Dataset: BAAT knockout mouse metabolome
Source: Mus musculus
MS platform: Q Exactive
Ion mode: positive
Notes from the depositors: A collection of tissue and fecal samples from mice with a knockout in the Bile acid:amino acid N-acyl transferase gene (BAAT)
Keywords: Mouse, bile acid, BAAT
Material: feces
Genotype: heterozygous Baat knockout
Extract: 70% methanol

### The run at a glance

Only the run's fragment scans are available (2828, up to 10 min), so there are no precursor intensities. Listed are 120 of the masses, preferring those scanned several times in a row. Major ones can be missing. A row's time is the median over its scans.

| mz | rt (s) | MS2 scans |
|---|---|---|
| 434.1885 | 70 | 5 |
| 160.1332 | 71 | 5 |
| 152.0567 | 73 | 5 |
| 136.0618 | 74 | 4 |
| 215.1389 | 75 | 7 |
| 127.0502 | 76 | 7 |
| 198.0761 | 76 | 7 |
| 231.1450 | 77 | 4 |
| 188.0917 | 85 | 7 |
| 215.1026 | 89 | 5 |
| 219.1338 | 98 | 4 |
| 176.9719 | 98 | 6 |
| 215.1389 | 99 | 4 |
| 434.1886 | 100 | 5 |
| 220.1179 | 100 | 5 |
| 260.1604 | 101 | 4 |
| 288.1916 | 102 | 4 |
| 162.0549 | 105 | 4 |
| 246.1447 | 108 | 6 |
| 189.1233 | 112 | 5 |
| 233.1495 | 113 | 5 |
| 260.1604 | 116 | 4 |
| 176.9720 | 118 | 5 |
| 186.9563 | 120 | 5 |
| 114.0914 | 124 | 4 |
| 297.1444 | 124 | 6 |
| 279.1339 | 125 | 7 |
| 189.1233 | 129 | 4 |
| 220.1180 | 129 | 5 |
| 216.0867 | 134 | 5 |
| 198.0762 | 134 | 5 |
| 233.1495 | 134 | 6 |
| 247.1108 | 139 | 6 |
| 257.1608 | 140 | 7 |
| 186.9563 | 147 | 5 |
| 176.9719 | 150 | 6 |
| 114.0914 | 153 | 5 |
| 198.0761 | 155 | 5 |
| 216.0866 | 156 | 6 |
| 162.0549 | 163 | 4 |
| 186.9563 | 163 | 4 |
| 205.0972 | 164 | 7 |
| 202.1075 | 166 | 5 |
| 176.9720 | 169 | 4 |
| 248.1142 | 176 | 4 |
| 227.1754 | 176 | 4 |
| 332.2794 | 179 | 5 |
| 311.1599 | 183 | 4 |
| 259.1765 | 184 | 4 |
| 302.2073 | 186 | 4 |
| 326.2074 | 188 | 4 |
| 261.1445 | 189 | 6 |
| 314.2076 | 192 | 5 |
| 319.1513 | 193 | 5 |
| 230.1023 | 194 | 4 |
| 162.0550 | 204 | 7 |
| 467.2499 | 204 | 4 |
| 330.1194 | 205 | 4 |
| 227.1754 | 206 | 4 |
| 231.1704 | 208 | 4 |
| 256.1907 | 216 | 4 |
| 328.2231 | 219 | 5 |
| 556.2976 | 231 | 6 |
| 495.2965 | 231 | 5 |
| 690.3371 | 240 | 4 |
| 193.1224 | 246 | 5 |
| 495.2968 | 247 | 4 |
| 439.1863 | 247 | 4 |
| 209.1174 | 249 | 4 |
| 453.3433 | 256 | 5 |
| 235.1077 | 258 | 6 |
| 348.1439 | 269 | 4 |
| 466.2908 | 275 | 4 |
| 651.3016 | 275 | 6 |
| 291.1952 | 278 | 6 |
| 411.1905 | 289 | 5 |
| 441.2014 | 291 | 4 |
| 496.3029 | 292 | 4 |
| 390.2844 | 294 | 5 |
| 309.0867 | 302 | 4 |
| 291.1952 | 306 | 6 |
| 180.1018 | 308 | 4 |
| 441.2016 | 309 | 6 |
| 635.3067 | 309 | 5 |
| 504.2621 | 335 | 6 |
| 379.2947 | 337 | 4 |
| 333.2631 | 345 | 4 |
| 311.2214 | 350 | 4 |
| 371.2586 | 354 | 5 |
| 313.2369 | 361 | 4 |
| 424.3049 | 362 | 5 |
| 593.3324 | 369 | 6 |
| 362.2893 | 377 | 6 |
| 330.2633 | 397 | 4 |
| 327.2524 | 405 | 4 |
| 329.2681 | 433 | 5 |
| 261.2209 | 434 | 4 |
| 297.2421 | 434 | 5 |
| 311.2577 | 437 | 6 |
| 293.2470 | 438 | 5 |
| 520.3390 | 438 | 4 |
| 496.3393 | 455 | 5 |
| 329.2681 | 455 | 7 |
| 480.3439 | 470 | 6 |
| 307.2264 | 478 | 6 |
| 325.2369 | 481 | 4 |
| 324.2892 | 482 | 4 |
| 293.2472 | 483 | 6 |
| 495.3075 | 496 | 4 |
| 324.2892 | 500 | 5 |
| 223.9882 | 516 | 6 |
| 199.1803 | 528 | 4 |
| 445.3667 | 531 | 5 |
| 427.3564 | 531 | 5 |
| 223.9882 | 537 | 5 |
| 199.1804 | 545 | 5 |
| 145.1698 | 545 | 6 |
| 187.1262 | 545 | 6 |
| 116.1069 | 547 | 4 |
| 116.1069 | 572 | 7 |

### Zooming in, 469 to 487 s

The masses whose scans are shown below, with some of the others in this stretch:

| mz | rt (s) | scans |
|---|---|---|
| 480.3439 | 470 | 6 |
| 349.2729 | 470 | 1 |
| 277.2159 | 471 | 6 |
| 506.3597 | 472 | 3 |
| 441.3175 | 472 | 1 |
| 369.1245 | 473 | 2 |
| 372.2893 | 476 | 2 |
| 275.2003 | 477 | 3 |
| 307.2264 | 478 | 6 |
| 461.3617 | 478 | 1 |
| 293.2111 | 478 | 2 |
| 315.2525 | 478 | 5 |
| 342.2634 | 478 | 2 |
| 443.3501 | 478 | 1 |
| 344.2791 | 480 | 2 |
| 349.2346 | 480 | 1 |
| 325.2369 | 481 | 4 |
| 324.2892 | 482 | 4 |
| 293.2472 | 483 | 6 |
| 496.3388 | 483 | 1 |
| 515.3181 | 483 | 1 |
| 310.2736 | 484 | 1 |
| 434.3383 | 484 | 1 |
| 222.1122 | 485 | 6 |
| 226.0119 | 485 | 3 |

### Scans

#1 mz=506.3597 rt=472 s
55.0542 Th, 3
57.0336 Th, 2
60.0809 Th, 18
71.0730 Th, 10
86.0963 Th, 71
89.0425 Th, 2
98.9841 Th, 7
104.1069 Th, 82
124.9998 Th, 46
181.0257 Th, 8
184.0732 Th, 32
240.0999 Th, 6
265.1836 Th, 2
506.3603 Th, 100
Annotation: Assigned product ions: 184.0732 C5H15NO4P+, 124.9998 C2H6O4P+, 104.1069 C5H14NO+, 86.0963 C5H12N+. Ion C26H53NO6P+, likely [M+H]+ of C26H52NO6P; structure open. Class: Glycerophospholipids.

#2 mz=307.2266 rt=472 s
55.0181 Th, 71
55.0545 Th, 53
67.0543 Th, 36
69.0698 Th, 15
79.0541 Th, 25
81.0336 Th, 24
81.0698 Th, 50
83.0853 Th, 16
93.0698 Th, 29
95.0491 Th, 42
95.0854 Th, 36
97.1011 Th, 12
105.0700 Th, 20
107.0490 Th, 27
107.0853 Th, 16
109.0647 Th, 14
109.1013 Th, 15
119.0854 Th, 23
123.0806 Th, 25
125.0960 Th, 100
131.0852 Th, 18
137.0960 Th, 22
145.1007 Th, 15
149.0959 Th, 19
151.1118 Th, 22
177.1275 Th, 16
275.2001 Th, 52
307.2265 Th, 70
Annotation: Fragments: 275.2001 C18H27O2+, 125.0960 C8H13O+, 55.0545 C4H7+, 55.0181 C3H3O+. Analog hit: FA 18:3;O2 | [M+H-H2O]+ | delta +14.0157 | +CH2. That gives C19H31O3+. Probably one more CH2 (methylated form or homolog); the site is not known. The scaffold is a hypothesis.

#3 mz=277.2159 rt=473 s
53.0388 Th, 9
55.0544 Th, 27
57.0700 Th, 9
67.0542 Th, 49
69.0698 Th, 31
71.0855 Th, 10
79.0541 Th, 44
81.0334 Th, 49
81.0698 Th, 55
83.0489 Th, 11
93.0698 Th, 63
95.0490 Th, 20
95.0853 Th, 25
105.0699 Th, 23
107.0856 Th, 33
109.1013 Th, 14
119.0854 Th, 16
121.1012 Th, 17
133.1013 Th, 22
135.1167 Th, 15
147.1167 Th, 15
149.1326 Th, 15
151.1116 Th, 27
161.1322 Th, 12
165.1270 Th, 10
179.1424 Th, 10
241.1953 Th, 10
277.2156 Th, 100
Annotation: Assigned product ions: 93.0698 C7H9+, 81.0698 C6H9+. The ion is C18H29O2+.

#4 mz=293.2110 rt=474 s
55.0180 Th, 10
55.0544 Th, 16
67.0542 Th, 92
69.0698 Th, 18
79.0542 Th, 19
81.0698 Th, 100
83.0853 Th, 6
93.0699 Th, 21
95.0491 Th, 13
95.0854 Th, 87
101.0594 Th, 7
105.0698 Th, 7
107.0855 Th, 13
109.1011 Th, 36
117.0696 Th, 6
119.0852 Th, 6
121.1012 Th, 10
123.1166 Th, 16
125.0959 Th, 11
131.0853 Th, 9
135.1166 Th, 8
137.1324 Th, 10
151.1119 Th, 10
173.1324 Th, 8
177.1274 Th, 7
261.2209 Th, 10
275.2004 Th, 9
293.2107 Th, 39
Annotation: Assigned ions: 95.0854 C7H11+, 81.0698 C6H9+, 67.0542 C5H7+. The ion is C18H29O3+.

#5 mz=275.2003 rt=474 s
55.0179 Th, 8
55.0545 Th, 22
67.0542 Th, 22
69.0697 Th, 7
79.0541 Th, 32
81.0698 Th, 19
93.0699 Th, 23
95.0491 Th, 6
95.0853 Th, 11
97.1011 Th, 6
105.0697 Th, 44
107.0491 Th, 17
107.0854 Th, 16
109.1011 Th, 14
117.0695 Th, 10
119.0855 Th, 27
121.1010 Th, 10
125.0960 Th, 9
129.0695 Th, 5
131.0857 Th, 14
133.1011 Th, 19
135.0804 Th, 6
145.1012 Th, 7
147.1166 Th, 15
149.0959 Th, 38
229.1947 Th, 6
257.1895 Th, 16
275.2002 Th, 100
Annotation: Fragments: 149.0959 C10H13O+, 119.0855 C9H11+, 105.0697 C8H9+, 93.0699 C7H9+, 79.0541 C6H7+, 55.0545 C4H7+. The ion is C18H27O2+.

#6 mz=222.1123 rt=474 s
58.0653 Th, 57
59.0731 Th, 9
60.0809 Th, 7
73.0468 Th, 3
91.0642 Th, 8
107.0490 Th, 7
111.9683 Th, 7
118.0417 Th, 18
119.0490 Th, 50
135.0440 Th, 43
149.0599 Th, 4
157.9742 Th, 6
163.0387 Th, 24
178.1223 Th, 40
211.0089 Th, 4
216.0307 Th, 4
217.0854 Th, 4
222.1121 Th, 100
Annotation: Fragments: 135.0440 C8H7O2+, 119.0490 C8H7O+, 58.0653 C3H8N+. The ion is C12H16NO3+.

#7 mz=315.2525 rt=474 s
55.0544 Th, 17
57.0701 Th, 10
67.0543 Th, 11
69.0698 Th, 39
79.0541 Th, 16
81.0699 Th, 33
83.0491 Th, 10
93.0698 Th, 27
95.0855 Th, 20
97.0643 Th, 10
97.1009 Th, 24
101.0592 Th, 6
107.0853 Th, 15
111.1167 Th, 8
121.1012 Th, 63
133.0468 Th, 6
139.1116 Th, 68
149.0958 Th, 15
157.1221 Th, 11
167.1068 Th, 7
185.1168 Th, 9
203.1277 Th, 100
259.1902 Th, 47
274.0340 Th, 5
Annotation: Assigned product ions: 259.1902 C14H27O4+, 203.1277 C10H19O4+, 139.1116 C9H15O+, 121.1012 C9H13+. Putatively Dibutyl sebacate (C18H34O4, [M+H]+): O=C(CCCCCCCCC(=O)OCCCC)OCCCC

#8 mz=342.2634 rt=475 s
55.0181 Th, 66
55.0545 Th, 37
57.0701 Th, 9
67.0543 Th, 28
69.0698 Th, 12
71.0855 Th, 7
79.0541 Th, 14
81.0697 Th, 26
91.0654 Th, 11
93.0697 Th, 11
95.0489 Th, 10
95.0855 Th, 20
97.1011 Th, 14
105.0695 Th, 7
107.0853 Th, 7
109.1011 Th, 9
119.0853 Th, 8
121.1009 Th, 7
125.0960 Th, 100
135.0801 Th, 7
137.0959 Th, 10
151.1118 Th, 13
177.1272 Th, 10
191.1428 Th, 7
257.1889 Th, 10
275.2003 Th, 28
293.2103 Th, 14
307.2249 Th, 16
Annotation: Fragment formulas: 125.0960 C8H13O+, 55.0181 C3H3O+. The ion is C19H36NO4+.

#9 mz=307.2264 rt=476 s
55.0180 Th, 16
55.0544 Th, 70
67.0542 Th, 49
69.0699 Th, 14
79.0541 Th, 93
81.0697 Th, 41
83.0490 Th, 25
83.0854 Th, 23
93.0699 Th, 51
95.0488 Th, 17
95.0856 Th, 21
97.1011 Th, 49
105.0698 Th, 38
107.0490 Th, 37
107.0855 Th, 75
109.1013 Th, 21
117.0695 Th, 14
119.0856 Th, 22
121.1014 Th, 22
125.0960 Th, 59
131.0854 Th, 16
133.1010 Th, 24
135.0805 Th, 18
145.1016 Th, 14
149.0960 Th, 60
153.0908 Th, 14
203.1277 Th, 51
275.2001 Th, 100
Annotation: Fragment formulas: 275.2001 C18H27O2+, 149.0960 C10H13O+, 125.0960 C8H13O+, 107.0855 C8H11+, 79.0541 C6H7+, 55.0544 C4H7+. The ion is C19H31O3+.

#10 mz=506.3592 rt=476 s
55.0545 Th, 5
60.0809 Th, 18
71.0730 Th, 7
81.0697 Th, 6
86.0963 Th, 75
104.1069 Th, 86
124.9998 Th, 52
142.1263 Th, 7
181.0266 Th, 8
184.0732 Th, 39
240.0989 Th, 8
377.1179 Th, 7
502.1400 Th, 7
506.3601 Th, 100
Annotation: Peaks explained: 124.9998 C2H6O4P+, 104.1069 C5H14NO+, 86.0963 C5H12N+. Ion C26H53NO6P+, likely [M+H]+ of C26H52NO6P; structure open. Class: Glycerophospholipids.

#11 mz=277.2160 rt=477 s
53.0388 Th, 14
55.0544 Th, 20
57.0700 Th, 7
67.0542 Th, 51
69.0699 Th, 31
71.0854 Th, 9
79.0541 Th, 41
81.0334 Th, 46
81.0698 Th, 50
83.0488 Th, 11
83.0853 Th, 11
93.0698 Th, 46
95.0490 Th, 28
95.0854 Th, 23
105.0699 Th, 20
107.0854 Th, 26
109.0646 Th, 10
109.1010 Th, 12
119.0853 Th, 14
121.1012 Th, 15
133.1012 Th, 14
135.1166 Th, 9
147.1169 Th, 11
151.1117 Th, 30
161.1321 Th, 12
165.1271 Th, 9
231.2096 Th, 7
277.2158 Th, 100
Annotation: Assigned ions: 81.0698 C6H9+, 81.0334 C5H5O+, 67.0542 C5H7+. The ion is C18H29O2+.

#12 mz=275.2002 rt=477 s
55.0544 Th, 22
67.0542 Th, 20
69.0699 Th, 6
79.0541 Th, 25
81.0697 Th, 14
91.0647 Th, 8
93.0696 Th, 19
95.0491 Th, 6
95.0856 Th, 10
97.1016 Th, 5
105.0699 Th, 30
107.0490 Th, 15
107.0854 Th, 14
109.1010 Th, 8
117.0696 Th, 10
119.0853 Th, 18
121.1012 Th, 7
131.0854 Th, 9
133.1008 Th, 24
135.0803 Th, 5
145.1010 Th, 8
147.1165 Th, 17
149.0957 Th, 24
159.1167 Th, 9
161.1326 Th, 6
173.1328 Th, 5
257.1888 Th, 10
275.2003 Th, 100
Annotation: Assigned product ions: 105.0699 C8H9+, 79.0541 C6H7+. The ion is C18H27O2+.

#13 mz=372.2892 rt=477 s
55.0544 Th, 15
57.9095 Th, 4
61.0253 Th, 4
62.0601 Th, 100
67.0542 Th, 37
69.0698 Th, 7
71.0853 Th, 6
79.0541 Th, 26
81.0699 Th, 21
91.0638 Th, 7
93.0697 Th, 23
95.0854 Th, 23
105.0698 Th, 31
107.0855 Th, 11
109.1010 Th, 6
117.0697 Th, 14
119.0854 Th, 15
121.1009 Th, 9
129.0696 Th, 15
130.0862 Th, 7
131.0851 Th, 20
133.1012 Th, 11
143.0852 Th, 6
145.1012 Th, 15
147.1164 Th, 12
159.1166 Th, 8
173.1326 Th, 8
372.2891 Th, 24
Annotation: Assigned product ions: 105.0698 C8H9+, 79.0541 C6H7+, 67.0542 C5H7+, 62.0601 C2H8NO+. [M+H]+ of NAE 22:6, C24H37NO2 (rule-based lipid annotation).

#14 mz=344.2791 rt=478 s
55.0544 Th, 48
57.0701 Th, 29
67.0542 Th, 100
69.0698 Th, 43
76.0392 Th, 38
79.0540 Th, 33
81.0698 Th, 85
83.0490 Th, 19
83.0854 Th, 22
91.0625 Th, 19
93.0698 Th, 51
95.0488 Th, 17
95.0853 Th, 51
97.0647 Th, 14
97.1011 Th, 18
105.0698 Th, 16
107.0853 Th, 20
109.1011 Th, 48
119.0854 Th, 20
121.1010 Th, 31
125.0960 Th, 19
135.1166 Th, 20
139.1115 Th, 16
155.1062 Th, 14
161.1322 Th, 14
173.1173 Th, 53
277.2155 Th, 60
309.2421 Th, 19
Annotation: Assigned ions: 277.2155 C18H29O2+, 173.1173 C9H17O3+, 95.0853 C7H11+, 93.0698 C7H9+, 81.0698 C6H9+, 67.0542 C5H7+. The ion is C19H38NO4+.

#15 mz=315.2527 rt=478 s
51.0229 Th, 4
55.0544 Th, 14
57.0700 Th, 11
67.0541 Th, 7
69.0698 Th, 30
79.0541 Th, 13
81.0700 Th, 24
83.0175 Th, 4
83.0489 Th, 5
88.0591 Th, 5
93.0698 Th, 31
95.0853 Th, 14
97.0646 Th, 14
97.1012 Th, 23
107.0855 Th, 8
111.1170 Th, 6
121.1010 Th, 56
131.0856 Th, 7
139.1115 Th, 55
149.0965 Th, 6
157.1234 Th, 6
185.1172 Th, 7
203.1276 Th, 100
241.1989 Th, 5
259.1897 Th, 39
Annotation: Peaks explained: 259.1897 C14H27O4+, 203.1276 C10H19O4+, 139.1115 C9H15O+, 121.1010 C9H13+. Putatively Dibutyl sebacate (C18H34O4, [M+H]+): C(C)CCOC(=O)CCCCCCCCC(=O)OCCCC

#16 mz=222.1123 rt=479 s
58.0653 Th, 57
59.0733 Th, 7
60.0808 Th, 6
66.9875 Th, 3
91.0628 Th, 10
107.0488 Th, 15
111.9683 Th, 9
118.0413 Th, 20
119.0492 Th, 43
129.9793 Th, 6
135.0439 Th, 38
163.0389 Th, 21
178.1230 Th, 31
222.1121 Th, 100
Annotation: Assigned product ions: 178.1230 C11H16NO+, 135.0439 C8H7O2+, 119.0492 C8H7O+, 58.0653 C3H8N+. The ion is C12H16NO3+.

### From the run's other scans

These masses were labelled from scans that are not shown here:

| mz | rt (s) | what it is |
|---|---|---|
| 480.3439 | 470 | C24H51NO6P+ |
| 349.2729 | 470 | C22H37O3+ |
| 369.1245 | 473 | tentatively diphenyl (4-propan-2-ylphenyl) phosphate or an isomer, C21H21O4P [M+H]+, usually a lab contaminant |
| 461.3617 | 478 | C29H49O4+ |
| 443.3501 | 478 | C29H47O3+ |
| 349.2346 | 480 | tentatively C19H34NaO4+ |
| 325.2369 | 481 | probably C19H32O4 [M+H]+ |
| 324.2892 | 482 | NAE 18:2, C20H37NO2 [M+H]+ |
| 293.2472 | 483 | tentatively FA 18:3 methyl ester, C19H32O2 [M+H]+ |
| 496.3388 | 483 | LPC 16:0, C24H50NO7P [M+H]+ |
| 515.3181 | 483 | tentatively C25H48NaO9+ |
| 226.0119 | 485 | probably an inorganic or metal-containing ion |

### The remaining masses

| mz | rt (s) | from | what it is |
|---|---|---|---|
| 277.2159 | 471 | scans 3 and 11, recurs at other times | C18H29O2+ (perhaps background, or a peak's tail) |
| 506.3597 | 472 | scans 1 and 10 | probably C26H52NO6P [M+H]+ |
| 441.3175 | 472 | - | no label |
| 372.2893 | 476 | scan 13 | NAE 22:6, C24H37NO2 [M+H]+ |
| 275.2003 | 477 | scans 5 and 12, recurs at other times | C18H27O2+ (perhaps background, or a peak's tail) |
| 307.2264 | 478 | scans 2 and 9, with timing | probably [M+H-H2O]+ of the molecule that gives 325.2369 (C19H32O4) |
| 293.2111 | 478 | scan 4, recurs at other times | C18H29O3+ (perhaps background, or a peak's tail) |
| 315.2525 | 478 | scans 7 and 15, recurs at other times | putatively Dibutyl sebacate, C18H34O4 [M+H]+, usually a lab contaminant (perhaps background, or a peak's tail) |
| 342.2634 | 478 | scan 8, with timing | probably [M+NH4]+ of the molecule that gives 325.2369 (C19H32O4) |
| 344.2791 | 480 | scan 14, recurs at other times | C19H38NO4+ (perhaps background, or a peak's tail) |
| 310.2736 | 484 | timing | probably [M+NH4]+ of the molecule that gives 293.2472 (tentatively FA 18:3 methyl ester) |
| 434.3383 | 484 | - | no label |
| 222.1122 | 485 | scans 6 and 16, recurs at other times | C12H16NO3+ (perhaps background, or a peak's tail) |

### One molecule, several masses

- At 481 s, 3 masses probably come from one molecule, C19H32O4: 325.2369 [M+H]+, 342.2634 [M+NH4]+ and 307.2264 [M+H-H2O]+.
- At 483 s, 2 masses probably come from one molecule, tentatively FA 18:3 methyl ester (C19H32O2): 293.2472 [M+H]+ and 310.2736 [M+NH4]+.